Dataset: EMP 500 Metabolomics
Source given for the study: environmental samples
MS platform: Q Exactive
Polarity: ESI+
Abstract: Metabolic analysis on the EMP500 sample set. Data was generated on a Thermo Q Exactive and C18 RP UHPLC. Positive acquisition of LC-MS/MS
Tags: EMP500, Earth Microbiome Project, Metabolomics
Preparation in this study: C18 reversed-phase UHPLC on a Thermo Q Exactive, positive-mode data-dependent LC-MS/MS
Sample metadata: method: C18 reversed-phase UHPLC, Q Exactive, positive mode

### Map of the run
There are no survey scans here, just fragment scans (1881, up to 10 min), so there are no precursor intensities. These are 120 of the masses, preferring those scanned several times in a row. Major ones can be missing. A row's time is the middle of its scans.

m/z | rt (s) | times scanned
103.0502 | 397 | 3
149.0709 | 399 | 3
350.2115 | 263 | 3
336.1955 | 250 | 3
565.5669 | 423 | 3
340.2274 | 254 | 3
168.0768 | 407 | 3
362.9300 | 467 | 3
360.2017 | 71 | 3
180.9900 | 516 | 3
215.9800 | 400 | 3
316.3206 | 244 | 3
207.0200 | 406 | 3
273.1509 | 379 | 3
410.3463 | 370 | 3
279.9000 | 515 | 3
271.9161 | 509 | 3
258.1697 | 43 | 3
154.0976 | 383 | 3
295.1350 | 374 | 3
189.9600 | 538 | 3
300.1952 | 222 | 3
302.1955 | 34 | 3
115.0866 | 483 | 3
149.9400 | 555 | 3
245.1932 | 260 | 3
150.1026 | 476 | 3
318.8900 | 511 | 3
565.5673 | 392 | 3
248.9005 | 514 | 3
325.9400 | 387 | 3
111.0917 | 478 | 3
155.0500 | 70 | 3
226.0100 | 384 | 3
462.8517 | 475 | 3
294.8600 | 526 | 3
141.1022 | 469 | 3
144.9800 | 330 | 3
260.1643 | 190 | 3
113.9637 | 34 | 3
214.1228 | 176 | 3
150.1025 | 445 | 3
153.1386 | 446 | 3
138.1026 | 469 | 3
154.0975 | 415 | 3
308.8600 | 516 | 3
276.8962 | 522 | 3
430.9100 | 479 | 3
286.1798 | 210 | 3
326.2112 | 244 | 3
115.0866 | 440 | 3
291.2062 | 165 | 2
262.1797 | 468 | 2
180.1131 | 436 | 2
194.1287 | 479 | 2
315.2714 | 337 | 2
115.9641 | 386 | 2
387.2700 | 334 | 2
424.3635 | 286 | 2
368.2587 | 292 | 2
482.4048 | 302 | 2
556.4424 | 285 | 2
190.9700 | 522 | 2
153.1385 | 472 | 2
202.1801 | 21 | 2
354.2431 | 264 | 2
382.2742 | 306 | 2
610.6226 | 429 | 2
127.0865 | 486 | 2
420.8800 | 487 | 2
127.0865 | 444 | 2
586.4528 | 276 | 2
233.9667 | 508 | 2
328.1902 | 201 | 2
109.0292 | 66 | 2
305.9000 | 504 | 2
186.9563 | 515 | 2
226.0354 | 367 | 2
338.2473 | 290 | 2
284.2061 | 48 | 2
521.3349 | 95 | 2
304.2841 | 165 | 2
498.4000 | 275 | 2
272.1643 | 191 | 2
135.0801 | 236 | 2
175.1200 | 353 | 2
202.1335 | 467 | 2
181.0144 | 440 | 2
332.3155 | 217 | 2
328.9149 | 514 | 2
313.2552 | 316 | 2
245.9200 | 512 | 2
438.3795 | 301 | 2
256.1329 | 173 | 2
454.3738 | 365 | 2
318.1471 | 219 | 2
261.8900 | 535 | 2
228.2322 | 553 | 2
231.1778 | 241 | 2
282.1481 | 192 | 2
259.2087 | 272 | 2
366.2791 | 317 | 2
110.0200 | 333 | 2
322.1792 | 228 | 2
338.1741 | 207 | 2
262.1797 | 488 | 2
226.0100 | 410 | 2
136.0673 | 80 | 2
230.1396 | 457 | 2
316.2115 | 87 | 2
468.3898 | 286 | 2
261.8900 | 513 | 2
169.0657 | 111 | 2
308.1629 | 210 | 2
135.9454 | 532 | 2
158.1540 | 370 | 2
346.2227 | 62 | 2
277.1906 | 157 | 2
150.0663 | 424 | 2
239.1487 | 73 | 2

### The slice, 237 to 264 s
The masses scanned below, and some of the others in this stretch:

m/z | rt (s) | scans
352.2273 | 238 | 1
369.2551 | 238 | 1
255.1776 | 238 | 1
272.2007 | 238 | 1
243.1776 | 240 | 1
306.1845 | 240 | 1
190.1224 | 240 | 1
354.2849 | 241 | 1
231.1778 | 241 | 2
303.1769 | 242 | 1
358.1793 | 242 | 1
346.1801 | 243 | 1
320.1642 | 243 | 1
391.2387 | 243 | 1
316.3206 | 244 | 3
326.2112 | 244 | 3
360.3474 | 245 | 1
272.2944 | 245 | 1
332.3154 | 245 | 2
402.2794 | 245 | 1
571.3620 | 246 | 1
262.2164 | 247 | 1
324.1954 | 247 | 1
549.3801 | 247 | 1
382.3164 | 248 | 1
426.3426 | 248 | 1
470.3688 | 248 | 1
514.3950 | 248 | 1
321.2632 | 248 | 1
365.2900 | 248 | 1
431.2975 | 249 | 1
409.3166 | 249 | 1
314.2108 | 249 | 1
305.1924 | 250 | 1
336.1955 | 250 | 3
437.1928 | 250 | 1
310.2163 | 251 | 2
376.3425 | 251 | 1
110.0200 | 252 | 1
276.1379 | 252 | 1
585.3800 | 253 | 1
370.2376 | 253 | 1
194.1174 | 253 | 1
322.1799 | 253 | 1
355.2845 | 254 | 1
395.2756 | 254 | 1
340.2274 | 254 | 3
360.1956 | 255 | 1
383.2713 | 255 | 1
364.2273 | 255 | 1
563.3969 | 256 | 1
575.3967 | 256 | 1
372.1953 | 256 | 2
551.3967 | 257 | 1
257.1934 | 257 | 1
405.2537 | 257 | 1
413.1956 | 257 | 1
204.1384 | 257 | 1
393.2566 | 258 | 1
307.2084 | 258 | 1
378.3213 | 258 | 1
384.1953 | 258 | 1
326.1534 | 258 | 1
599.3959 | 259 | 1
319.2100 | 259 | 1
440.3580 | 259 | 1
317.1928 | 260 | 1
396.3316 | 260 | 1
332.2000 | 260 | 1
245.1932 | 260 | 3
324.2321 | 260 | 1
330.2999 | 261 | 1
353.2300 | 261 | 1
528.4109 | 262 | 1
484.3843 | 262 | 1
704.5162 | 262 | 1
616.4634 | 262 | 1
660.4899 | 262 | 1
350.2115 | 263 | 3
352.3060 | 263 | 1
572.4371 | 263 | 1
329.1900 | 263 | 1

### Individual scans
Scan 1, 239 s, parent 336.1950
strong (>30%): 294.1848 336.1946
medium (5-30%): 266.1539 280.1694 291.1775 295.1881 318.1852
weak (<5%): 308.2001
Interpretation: Best ion formula, uncertain: C22H26NO2+.
Assigned peaks: 336.1946 = C22H26NO2+ precursor; 318.1852 = C22H24NO+ loss of H2O; 308.2001 = C21H26NO+ loss of CO; 294.1848 = C20H24NO+ loss of C2H2O; 280.1694 = C19H22NO+ loss of C3H4O; 266.1539 = C18H20NO+ loss of C4H6O

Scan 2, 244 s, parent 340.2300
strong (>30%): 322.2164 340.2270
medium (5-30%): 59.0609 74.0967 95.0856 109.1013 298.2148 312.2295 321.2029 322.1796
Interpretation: Small ions: 109.1013 C8H13+, 95.0856 C7H11+, 74.0967 C4H12N+, 59.0609 C2H7N2+.

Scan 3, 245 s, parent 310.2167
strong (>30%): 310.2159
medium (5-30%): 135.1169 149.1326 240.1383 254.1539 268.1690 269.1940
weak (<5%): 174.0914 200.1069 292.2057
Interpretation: Best ion formula, uncertain: C21H28NO+.
Assigned peaks: 310.2159 = C21H28NO+ precursor; 292.2057 = C21H26N+ loss of H2O; 268.1690 = C18H22NO+ loss of C3H6; 254.1539 = C17H20NO+ loss of C4H8; 240.1383 = C16H18NO+ loss of C5H10; 200.1069 = C13H14NO+; 174.0914 = C11H12NO+; 149.1326 = C11H17+; 135.1169 = C10H15+

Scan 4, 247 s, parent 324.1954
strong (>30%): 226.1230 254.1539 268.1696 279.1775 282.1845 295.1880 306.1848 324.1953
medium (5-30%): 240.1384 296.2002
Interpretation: Likely formula C21H25NO2 ([M+H]+, ion C21H26NO2+).
Assigned peaks: 324.1953 = C21H26NO2+ precursor; 306.1848 = C21H24NO+ loss of H2O; 296.2002 = C20H26NO+ loss of CO; 282.1845 = C19H24NO+ loss of C2H2O; 268.1696 = C18H22NO+ loss of C3H4O; 254.1539 = C17H20NO+ loss of C4H6O; 240.1384 = C16H18NO+ loss of C5H8O; 226.1230 = C15H16NO+ loss of C6H10O

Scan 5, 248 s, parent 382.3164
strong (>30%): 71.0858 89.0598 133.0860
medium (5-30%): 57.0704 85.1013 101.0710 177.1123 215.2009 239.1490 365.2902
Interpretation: [M+NH4]+ of C19H40O6; a weak lead is 3,6,9,12,15-Pentaoxatetracosan-1-ol, CCCCCCCCCOCCOCCOCCOCCOCCO or something close to it. Likely class: Organooxygen compounds.
Ranked candidates for C19H40O6 [M+NH4]+: 37% 3,6,9,12,15-Pentaoxatetracosan-1-ol, CCCCCCCCCOCCOCCOCCOCCOCCO; 7% CCC(C)CCCCCOCCOCCOCCOCCOCCO; 7% CCCCCCC(C)COCCOCCOCCOCCOCCO; 5% CCCC(C)CCCCOCCOCCOCCOCCOCCO; 5% CCCCCC(C)CCOCCOCCOCCOCCOCCO; 39% none of these
Assigned peaks: 365.2902 = C19H41O6+ loss of NH3; 239.1490 = C10H23O6+; 177.1123 = C8H17O4+; 133.0860 = C6H13O3+; 89.0598 = C4H9O2+; 85.1013 = C6H13+; 71.0858 = C5H11+; 57.0704 = C4H9+

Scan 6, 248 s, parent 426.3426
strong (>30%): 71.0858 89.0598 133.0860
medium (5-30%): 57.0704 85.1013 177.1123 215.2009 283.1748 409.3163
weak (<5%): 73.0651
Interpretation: [M+NH4]+ of C21H44O7; a weak lead is CCCCCCCCCOCCOCCOCCOCCOCCOCCO or something close to it. Likely class: Organooxygen compounds.
Ranked candidates for C21H44O7 [M+NH4]+: 37% CCCCCCCCCOCCOCCOCCOCCOCCOCCO; 4% CC(C)CCCCCCOCCOCCOCCOCCOCCOCCO (in silico); 59% none of these
Assigned peaks: 409.3163 = C21H45O7+ loss of NH3; 283.1748 = C12H27O7+; 215.2009 = C13H27O2+; 177.1123 = C8H17O4+; 133.0860 = C6H13O3+; 89.0598 = C4H9O2+; 85.1013 = C6H13+; 73.0651 = C4H9O+; 71.0858 = C5H11+; 57.0704 = C4H9+

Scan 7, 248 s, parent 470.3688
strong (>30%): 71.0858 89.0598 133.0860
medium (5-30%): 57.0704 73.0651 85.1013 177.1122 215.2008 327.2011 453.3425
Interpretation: [M+NH4]+ of C23H48O8; a weak lead is CCCCCCCCCOCCOCCOCCOCCOCCOCCOCCO or something close to it. Likely class: Organooxygen compounds.
Ranked candidates for C23H48O8 [M+NH4]+: 41% CCCCCCCCCOCCOCCOCCOCCOCCOCCOCCO; 3% CCC(C)CCCCCOCCOCCOCCOCCOCCOCCOCCO (in silico); 3% CC(C)CCCCCCOCCOCCOCCOCCOCCOCCOCCO (in silico); 53% none of these
Assigned peaks: 453.3425 = C23H49O8+ loss of NH3; 327.2011 = C14H31O8+; 215.2008 = C13H27O2+; 177.1122 = C8H17O4+; 133.0860 = C6H13O3+; 89.0598 = C4H9O2+; 85.1013 = C6H13+; 73.0651 = C4H9O+; 71.0858 = C5H11+; 57.0704 = C4H9+

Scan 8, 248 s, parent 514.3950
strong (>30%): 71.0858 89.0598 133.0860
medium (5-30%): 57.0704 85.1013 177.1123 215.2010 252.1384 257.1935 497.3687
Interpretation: Likely formula C25H52O9 ([M+NH4]+, ion C25H56NO9+). Likely class: Organooxygen compounds.
Ranked candidates for C25H52O9 [M+NH4]+: 46% CCCCCCCCCOCCOCCOCCOCCOCCOCCOCCOCCO; 3% CC(C)CCCCCCOCCOCCOCCOCCOCCOCCOCCOCCO (in silico); 51% none of these
Assigned peaks: 497.3687 = C25H53O9+ loss of NH3; 215.2010 = C13H27O2+; 177.1123 = C8H17O4+; 133.0860 = C6H13O3+; 89.0598 = C4H9O2+; 85.1013 = C6H13+; 71.0858 = C5H11+; 57.0704 = C4H9+

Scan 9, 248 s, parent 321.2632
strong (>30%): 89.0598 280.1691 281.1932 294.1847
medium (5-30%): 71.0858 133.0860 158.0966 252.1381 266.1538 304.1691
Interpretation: Likely formula C17H36O5 ([M+H]+, ion C17H37O5+). Some main peaks are unassigned, so the spectrum may be mixed.

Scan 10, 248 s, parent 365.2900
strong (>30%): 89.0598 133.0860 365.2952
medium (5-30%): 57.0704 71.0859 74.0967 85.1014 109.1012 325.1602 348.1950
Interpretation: Appears at about the same time as scan 5, and the two masses fit one molecule, C19H40O6, as [M+NH4]+ there and [M+H]+ here. So this ion is probably C19H41O6+.
Ranked candidates for C19H40O6 [M+H]+: 29% 3,6,9,12,15-Pentaoxatetracosan-1-ol, CCCCCCCCCOCCOCCOCCOCCOCCO; 6% CCCCCCC(C)COCCOCCOCCOCCOCCO; 5% CCCCCC(C)CCOCCOCCOCCOCCOCCO; 5% CCC(C)CCCCCOCCOCCOCCOCCOCCO; 4% CCCC(C)CCCCOCCOCCOCCOCCOCCO; 51% none of these
Assigned peaks: 133.0860 = C6H13O3+; 109.1012 = C8H13+; 89.0598 = C4H9O2+; 85.1014 = C6H13+; 71.0859 = C5H11+; 57.0704 = C4H9+

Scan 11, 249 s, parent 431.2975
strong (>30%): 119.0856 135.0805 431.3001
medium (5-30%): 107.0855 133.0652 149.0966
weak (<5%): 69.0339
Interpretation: Elutes with scan 6, and together they fit one molecule, C21H44O7, as [M+NH4]+ there and [M+Na]+ here. [M+Na]+ of C21H44O7; a weak lead is CCCCCCCCCOCCOCCOCCOCCOCCOCCO or something close to it. Likely class: Organooxygen compounds. Another ion of the same compound would help confirm this.
Assigned peaks: 431.3001 = C21H44NaO7+ precursor; 149.0966 = C10H13O+; 135.0805 = C9H11O+; 133.0652 = C9H9O+; 119.0856 = C9H11+; 107.0855 = C8H11+; 69.0339 = C4H5O+

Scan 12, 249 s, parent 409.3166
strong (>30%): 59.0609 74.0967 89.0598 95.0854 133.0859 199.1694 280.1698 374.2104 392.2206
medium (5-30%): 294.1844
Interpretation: Appears at about the same time as scan 6, and the two masses fit one molecule, C21H44O7, as [M+NH4]+ there and [M+H]+ here. Without that clue: Small ions: 95.0854 C7H11+, 89.0598 C4H9O2+, 74.0967 C4H12N+, 59.0609 C2H7N2+. Commonly read as 89.0598 (polyethylene glycol unit), though other structures fit.

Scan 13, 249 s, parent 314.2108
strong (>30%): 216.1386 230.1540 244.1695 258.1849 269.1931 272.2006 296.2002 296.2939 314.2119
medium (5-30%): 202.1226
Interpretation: Likely formula C20H27NO2 ([M+H]+, ion C20H28NO2+).
Assigned peaks: 314.2119 = C20H28NO2+ precursor; 296.2002 = C20H26NO+ loss of H2O; 272.2006 = C18H26NO+ loss of C2H2O; 258.1849 = C17H24NO+ loss of C3H4O; 244.1695 = C16H22NO+ loss of C4H6O; 230.1540 = C15H20NO+ loss of C5H8O; 216.1386 = C14H18NO+ loss of C6H10O; 202.1226 = C13H16NO+

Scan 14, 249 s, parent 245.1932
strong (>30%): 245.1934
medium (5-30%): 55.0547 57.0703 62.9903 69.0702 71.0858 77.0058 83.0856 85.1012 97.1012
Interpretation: Likely formula C14H28OS ([M+H]+, ion C14H29OS+).
Assigned peaks: 245.1934 = C14H29OS+ precursor; 97.1012 = C7H13+; 85.1012 = C6H13+; 83.0856 = C6H11+; 77.0058 = C2H5OS+; 71.0858 = C5H11+; 69.0702 = C5H9+; 62.9903 = CH3OS+; 57.0703 = C4H9+; 55.0547 = C4H7+

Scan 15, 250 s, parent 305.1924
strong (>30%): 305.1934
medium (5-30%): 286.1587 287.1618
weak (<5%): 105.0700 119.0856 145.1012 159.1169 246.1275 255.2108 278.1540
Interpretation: Small ions: 159.1169 C12H15+, 145.1012 C11H13+, 119.0856 C9H11+, 105.0700 C8H9+.

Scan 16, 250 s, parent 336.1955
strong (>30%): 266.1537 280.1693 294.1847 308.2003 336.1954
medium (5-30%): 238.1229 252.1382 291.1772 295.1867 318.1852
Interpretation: Comes out with scan 13, and the two masses fit one molecule, C20H27NO2, as [M+H]+ there and [M+Na]+ here. Without that clue: Best ion formula, uncertain: C22H26NO2+.
Assigned peaks: 336.1954 = C22H26NO2+ precursor; 318.1852 = C22H24NO+ loss of H2O; 308.2003 = C21H26NO+ loss of CO; 294.1847 = C20H24NO+ loss of C2H2O; 280.1693 = C19H22NO+ loss of C3H4O; 266.1537 = C18H20NO+ loss of C4H6O; 252.1382 = C17H18NO+ loss of C5H8O; 238.1229 = C16H16NO+ loss of C6H10O

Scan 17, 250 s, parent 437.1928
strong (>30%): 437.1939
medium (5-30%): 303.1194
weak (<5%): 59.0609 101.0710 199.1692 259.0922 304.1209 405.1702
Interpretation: Best ion formula, uncertain: C24H30NaO6+. This scan alone may not settle the call.
Assigned peaks: 437.1939 = C24H30NaO6+ precursor; 303.1194 = C15H20NaO5+; 199.1692 = C12H23O2+

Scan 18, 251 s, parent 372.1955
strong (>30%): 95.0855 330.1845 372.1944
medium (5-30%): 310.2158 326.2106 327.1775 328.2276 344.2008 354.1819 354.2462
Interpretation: Best ion formula, uncertain: C23H27NNaO2+. Another ion of the same compound would help confirm this.
Assigned peaks: 372.1944 = C23H27NNaO2+ precursor; 354.1819 = C23H25NNaO+ loss of H2O; 344.2008 = C22H27NNaO+ loss of CO; 95.0855 = C7H11+

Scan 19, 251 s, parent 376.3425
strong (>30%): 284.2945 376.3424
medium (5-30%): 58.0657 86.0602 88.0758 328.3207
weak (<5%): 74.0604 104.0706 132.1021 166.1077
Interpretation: Best ion formula, uncertain: C21H46NO4+.
Assigned peaks: 376.3424 = C21H46NO4+ precursor; 328.3207 = C20H42NO2+ loss of CH4O2; 284.2945 = C18H38NO+ loss of C3H8O3; 166.1077 = C6H16NO4+; 132.1021 = C6H14NO2+; 104.0706 = C4H10NO2+; 88.0758 = C4H10NO+; 86.0602 = C4H8NO+; 74.0604 = C3H8NO+; 58.0657 = C3H8N+

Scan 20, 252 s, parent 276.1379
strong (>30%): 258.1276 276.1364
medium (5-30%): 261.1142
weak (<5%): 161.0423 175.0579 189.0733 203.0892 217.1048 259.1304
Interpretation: Mass differences fit H2O to 258.1276. Tentative formulas, best first: C19H18NO+, score 0.93. If right, neutral C19H17NO, [M+H]+.

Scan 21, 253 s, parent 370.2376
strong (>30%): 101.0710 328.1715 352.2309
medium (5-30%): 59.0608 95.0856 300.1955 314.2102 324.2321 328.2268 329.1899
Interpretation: Mass differences fit C2H2O to 328.2268, CH2O2 to 324.2321. Small ions: 101.0710 C4H9N2O+, 95.0856 C7H11+, 59.0608 C2H7N2+.

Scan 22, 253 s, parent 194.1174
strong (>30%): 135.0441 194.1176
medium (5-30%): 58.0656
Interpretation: Likely formula C11H16NO2 ([M]+, ion C11H16NO2+).
Ranked candidates for C11H16NO2 [M]+: 57% (4-carboxyphenyl)methyl-trimethylazanium, C[N+](C)(C)Cc1ccc(C(=O)O)cc1; 6% (3-carboxyphenyl)methyl-trimethylazanium, C[N+](C)(C)Cc1cccc(C(=O)O)c1; 37% none of these
Assigned peaks: 194.1176 = C11H16NO2+ precursor; 135.0441 = C8H7O2+ loss of C3H9N; 58.0656 = C3H8N+

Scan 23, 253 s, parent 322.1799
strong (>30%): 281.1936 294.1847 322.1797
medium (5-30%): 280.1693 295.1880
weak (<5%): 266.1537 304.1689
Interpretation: Best ion formula, uncertain: C21H24NO2+.
Assigned peaks: 322.1797 = C21H24NO2+ precursor; 304.1689 = C21H22NO+ loss of H2O; 294.1847 = C20H24NO+ loss of CO; 280.1693 = C19H22NO+ loss of C2H2O; 266.1537 = C18H20NO+ loss of C3H4O

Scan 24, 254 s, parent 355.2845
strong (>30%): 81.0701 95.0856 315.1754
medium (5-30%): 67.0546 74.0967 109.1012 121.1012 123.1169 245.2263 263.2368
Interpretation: The ion is C21H39O4+.
Assigned peaks: 263.2368 = C18H31O+ loss of C3H8O3; 245.2263 = C18H29+; 123.1169 = C9H15+; 121.1012 = C9H13+; 109.1012 = C8H13+; 95.0856 = C7H11+; 81.0701 = C6H9+; 67.0546 = C5H7+

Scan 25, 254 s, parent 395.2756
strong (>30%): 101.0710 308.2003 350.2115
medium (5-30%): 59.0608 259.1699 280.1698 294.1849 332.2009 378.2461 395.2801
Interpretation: Best ion formula, uncertain: C21H40NaO5+. Another ion of the same compound would help confirm this. Some main peaks are unassigned, so the spectrum may be mixed.

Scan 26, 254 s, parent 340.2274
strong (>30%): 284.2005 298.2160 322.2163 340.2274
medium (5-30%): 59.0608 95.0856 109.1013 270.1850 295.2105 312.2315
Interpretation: The ion is C22H30NO2+.
Assigned peaks: 340.2274 = C22H30NO2+ precursor; 322.2163 = C22H28NO+ loss of H2O; 312.2315 = C21H30NO+ loss of CO; 298.2160 = C20H28NO+ loss of C2H2O; 284.2005 = C19H26NO+ loss of C3H4O; 270.1850 = C18H24NO+ loss of C4H6O; 109.1013 = C8H13+; 95.0856 = C7H11+

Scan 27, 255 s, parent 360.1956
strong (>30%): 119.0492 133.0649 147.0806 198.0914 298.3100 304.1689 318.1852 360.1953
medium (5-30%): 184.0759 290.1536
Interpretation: The ion is C24H26NO2+.
Assigned peaks: 360.1953 = C24H26NO2+ precursor; 318.1852 = C22H24NO+ loss of C2H2O; 304.1689 = C21H22NO+ loss of C3H4O; 290.1536 = C20H20NO+ loss of C4H6O; 198.0914 = C13H12NO+; 184.0759 = C12H10NO+; 147.0806 = C10H11O+; 133.0649 = C9H9O+; 119.0492 = C8H7O+

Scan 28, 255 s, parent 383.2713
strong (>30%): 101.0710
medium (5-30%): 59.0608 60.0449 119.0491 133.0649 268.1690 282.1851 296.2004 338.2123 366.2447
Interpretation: Small ions: 101.0710 C4H9N2O+, 60.0449 C2H6NO+, 59.0608 C2H7N2+. Tentative formulas, best first: C24H35N2O2+, score 0.50.

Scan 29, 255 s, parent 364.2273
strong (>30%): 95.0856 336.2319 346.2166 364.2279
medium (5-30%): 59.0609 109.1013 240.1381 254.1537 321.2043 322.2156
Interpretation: The ion is C24H30NO2+.
Assigned peaks: 364.2279 = C24H30NO2+ precursor; 346.2166 = C24H28NO+ loss of H2O; 336.2319 = C23H30NO+ loss of CO; 322.2156 = C22H28NO+ loss of C2H2O; 254.1537 = C17H20NO+; 240.1381 = C16H18NO+; 109.1013 = C8H13+; 95.0856 = C7H11+

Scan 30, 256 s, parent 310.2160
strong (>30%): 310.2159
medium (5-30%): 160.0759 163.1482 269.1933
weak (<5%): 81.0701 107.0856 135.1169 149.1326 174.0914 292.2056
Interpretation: Best ion formula, uncertain: C21H28NO+.
Assigned peaks: 310.2159 = C21H28NO+ precursor; 292.2056 = C21H26N+ loss of H2O; 174.0914 = C11H12NO+; 163.1482 = C12H19+; 160.0759 = C10H10NO+; 149.1326 = C11H17+; 135.1169 = C10H15+; 107.0856 = C8H11+; 81.0701 = C6H9+

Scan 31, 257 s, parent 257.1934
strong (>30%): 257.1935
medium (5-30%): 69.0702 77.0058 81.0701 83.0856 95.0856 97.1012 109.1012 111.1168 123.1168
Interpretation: Tentative formulas, best first: C15H29OS+, score 0.85. Assuming C15H29OS+: fragment formulas: 123.1168 C9H15+, 111.1168 C8H15+, 109.1012 C8H13+, 97.1012 C7H13+, 95.0856 C7H11+, 83.0856 C6H11+, 81.0701 C6H9+, 77.0058 C2H5OS+, 69.0702 C5H9+.

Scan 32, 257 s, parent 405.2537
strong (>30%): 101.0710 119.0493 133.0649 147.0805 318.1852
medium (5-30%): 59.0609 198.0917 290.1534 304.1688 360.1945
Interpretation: Best ion formula, uncertain: C26H33N2O2+.
Assigned peaks: 360.1945 = C24H26NO2+ loss of C2H7N; 318.1852 = C22H24NO+ loss of C4H9NO; 304.1688 = C21H22NO+; 290.1534 = C20H20NO+; 198.0917 = C13H12NO+; 147.0805 = C10H11O+; 133.0649 = C9H9O+; 119.0493 = C8H7O+; 101.0710 = C4H9N2O+; 59.0609 = C2H7N2+

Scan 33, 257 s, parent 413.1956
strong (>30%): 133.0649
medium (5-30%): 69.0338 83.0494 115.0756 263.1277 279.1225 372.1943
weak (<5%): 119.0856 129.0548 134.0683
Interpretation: The ion is C24H29O6+.
Assigned peaks: 279.1225 = C15H19O5+; 263.1277 = C15H19O4+; 133.0649 = C9H9O+; 129.0548 = C6H9O3+; 119.0856 = C9H11+; 115.0756 = C6H11O2+; 83.0494 = C5H7O+; 69.0338 = C4H5O+

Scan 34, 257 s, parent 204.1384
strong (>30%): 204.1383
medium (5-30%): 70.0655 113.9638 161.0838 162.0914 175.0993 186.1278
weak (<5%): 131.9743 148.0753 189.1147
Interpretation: The ion is C13H18NO+.
Assigned peaks: 204.1383 = C13H18NO+ precursor; 189.1147 = C12H15NO+•; 186.1278 = C13H16N+ loss of H2O; 175.0993 = C11H13NO+•; 162.0914 = C10H12NO+ loss of C3H6; 161.0838 = C10H11NO+•; 148.0753 = C9H10NO+ loss of C4H8; 70.0655 = C4H8N+

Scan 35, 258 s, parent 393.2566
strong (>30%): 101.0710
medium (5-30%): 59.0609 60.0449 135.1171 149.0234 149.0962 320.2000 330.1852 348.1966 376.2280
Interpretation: Small ions: 135.1171 C10H15+, 101.0710 C4H9N2O+, 60.0449 C2H6NO+, 59.0609 C2H7N2+.

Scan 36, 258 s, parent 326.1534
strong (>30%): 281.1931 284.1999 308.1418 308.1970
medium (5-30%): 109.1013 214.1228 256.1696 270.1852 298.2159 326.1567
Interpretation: Mass differences fit H2O to 308.1418. Small ions: 109.1013 C8H13+.

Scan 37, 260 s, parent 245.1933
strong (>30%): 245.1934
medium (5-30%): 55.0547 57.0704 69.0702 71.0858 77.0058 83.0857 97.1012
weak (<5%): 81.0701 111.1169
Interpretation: Likely formula C14H28OS ([M+H]+, ion C14H29OS+).
Assigned peaks: 245.1934 = C14H29OS+ precursor; 111.1169 = C8H15+; 97.1012 = C7H13+; 83.0857 = C6H11+; 81.0701 = C6H9+; 77.0058 = C2H5OS+; 71.0858 = C5H11+; 69.0702 = C5H9+; 57.0704 = C4H9+; 55.0547 = C4H7+

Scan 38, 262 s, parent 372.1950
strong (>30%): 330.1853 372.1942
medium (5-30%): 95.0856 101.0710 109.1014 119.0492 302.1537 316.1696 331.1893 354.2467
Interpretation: The ion is C23H27NNaO2+. Another ion of the same compound would help confirm this.
Assigned peaks: 372.1942 = C23H27NNaO2+ precursor; 330.1853 = C23H24NO+; 316.1696 = C22H22NO+; 302.1537 = C21H20NO+; 119.0492 = C8H7O+; 109.1014 = C8H13+; 95.0856 = C7H11+

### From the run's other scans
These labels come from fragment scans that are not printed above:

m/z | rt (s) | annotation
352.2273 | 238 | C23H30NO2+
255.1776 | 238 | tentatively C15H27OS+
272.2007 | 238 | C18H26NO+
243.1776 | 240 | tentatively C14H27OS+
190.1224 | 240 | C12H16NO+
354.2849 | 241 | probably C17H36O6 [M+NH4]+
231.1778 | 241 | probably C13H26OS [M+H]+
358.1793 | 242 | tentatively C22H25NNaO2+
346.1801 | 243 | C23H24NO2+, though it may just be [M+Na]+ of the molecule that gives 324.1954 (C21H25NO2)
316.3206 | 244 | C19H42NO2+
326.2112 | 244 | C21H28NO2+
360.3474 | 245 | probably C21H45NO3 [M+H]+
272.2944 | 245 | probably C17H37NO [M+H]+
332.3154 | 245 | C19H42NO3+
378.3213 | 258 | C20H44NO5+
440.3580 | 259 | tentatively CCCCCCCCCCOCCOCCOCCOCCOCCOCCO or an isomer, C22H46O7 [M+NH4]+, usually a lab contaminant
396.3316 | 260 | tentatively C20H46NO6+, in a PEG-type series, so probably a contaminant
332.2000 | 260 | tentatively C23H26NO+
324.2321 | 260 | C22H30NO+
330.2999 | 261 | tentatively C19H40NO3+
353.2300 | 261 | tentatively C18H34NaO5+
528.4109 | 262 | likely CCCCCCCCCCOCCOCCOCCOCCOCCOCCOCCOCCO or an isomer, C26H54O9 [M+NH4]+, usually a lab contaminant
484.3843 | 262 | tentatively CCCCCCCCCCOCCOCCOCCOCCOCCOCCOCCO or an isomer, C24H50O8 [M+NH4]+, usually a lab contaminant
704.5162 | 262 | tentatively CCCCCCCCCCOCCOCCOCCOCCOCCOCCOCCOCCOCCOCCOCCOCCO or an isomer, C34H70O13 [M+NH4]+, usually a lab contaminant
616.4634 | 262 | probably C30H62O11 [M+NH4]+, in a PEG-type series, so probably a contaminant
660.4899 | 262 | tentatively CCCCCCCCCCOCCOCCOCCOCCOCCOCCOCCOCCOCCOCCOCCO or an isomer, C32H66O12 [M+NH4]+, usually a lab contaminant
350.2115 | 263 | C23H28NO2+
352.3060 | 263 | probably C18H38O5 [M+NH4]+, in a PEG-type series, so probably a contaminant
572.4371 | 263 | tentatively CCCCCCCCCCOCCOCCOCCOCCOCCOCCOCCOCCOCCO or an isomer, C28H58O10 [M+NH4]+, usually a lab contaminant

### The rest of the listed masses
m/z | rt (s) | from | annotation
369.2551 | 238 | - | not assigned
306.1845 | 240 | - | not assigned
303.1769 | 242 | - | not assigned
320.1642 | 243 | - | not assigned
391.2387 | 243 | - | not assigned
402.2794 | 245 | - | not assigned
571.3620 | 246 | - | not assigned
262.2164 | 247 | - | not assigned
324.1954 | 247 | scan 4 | probably C21H25NO2 [M+H]+
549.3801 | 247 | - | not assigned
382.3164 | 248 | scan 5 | tentatively 3,6,9,12,15-Pentaoxatetracosan-1-ol or an isomer, C19H40O6 [M+NH4]+, usually a lab contaminant
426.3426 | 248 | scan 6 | tentatively CCCCCCCCCOCCOCCOCCOCCOCCOCCO or an isomer, C21H44O7 [M+NH4]+, usually a lab contaminant
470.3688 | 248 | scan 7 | tentatively CCCCCCCCCOCCOCCOCCOCCOCCOCCOCCO or an isomer, C23H48O8 [M+NH4]+, usually a lab contaminant
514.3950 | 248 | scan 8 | probably C25H52O9 [M+NH4]+
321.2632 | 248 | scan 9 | probably C17H36O5 [M+H]+ (the spectrum may be mixed)
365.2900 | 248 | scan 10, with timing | probably [M+H]+ of the molecule that gives 382.3164 (tentatively 3,6,9,12,15-Pentaoxatetracosan-1-ol or an isomer), usually a lab contaminant
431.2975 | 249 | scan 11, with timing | probably [M+Na]+ of the molecule that gives 426.3426 (tentatively CCCCCCCCCOCCOCCOCCOCCOCCOCCO or an isomer), usually a lab contaminant
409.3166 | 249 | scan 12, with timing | probably [M+H]+ of the molecule that gives 426.3426 (tentatively CCCCCCCCCOCCOCCOCCOCCOCCOCCO or an isomer), usually a lab contaminant
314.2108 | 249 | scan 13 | probably C20H27NO2 [M+H]+
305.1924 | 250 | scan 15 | not assigned
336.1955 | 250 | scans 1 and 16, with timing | tentatively C22H26NO2+, though it may just be [M+Na]+ of the molecule that gives 314.2108 (C20H27NO2)
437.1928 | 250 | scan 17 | tentatively C24H30NaO6+
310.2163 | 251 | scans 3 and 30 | tentatively C21H28NO+
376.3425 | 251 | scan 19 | tentatively C21H46NO4+
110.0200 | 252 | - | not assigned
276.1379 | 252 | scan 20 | not assigned
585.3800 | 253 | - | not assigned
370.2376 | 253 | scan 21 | not assigned
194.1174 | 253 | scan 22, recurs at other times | probably C11H16NO2 [M]+ (perhaps background, or a peak's tail)
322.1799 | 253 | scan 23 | tentatively C21H24NO2+
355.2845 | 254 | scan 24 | C21H39O4+
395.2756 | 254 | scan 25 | tentatively C21H40NaO5+ (the spectrum may be mixed)
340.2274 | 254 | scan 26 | C22H30NO2+
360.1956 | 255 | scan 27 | C24H26NO2+
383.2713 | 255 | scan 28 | not assigned
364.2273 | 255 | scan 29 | C24H30NO2+
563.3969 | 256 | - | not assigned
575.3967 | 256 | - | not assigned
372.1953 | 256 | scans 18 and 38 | tentatively C23H27NNaO2+
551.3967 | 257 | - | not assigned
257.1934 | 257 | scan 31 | not assigned
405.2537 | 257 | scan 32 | tentatively C26H33N2O2+
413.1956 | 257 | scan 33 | C24H29O6+
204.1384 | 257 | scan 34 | C13H18NO+
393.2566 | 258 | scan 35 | not assigned
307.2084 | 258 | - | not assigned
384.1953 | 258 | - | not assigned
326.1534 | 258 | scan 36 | not assigned
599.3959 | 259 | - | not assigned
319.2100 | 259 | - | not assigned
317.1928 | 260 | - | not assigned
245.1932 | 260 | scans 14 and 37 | probably C14H28OS [M+H]+
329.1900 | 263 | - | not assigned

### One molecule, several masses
- At 248 s, 2 masses probably come from one molecule, tentatively 3,6,9,12,15-Pentaoxatetracosan-1-ol or an isomer (C19H40O6), usually a lab contaminant: 382.3164 [M+NH4]+ and 365.2900 [M+H]+.
- At 248 s, 3 masses probably come from one molecule, tentatively CCCCCCCCCOCCOCCOCCOCCOCCOCCO or an isomer (C21H44O7), usually a lab contaminant: 426.3426 [M+NH4]+, 409.3166 [M+H]+ and 431.2975 [M+Na]+.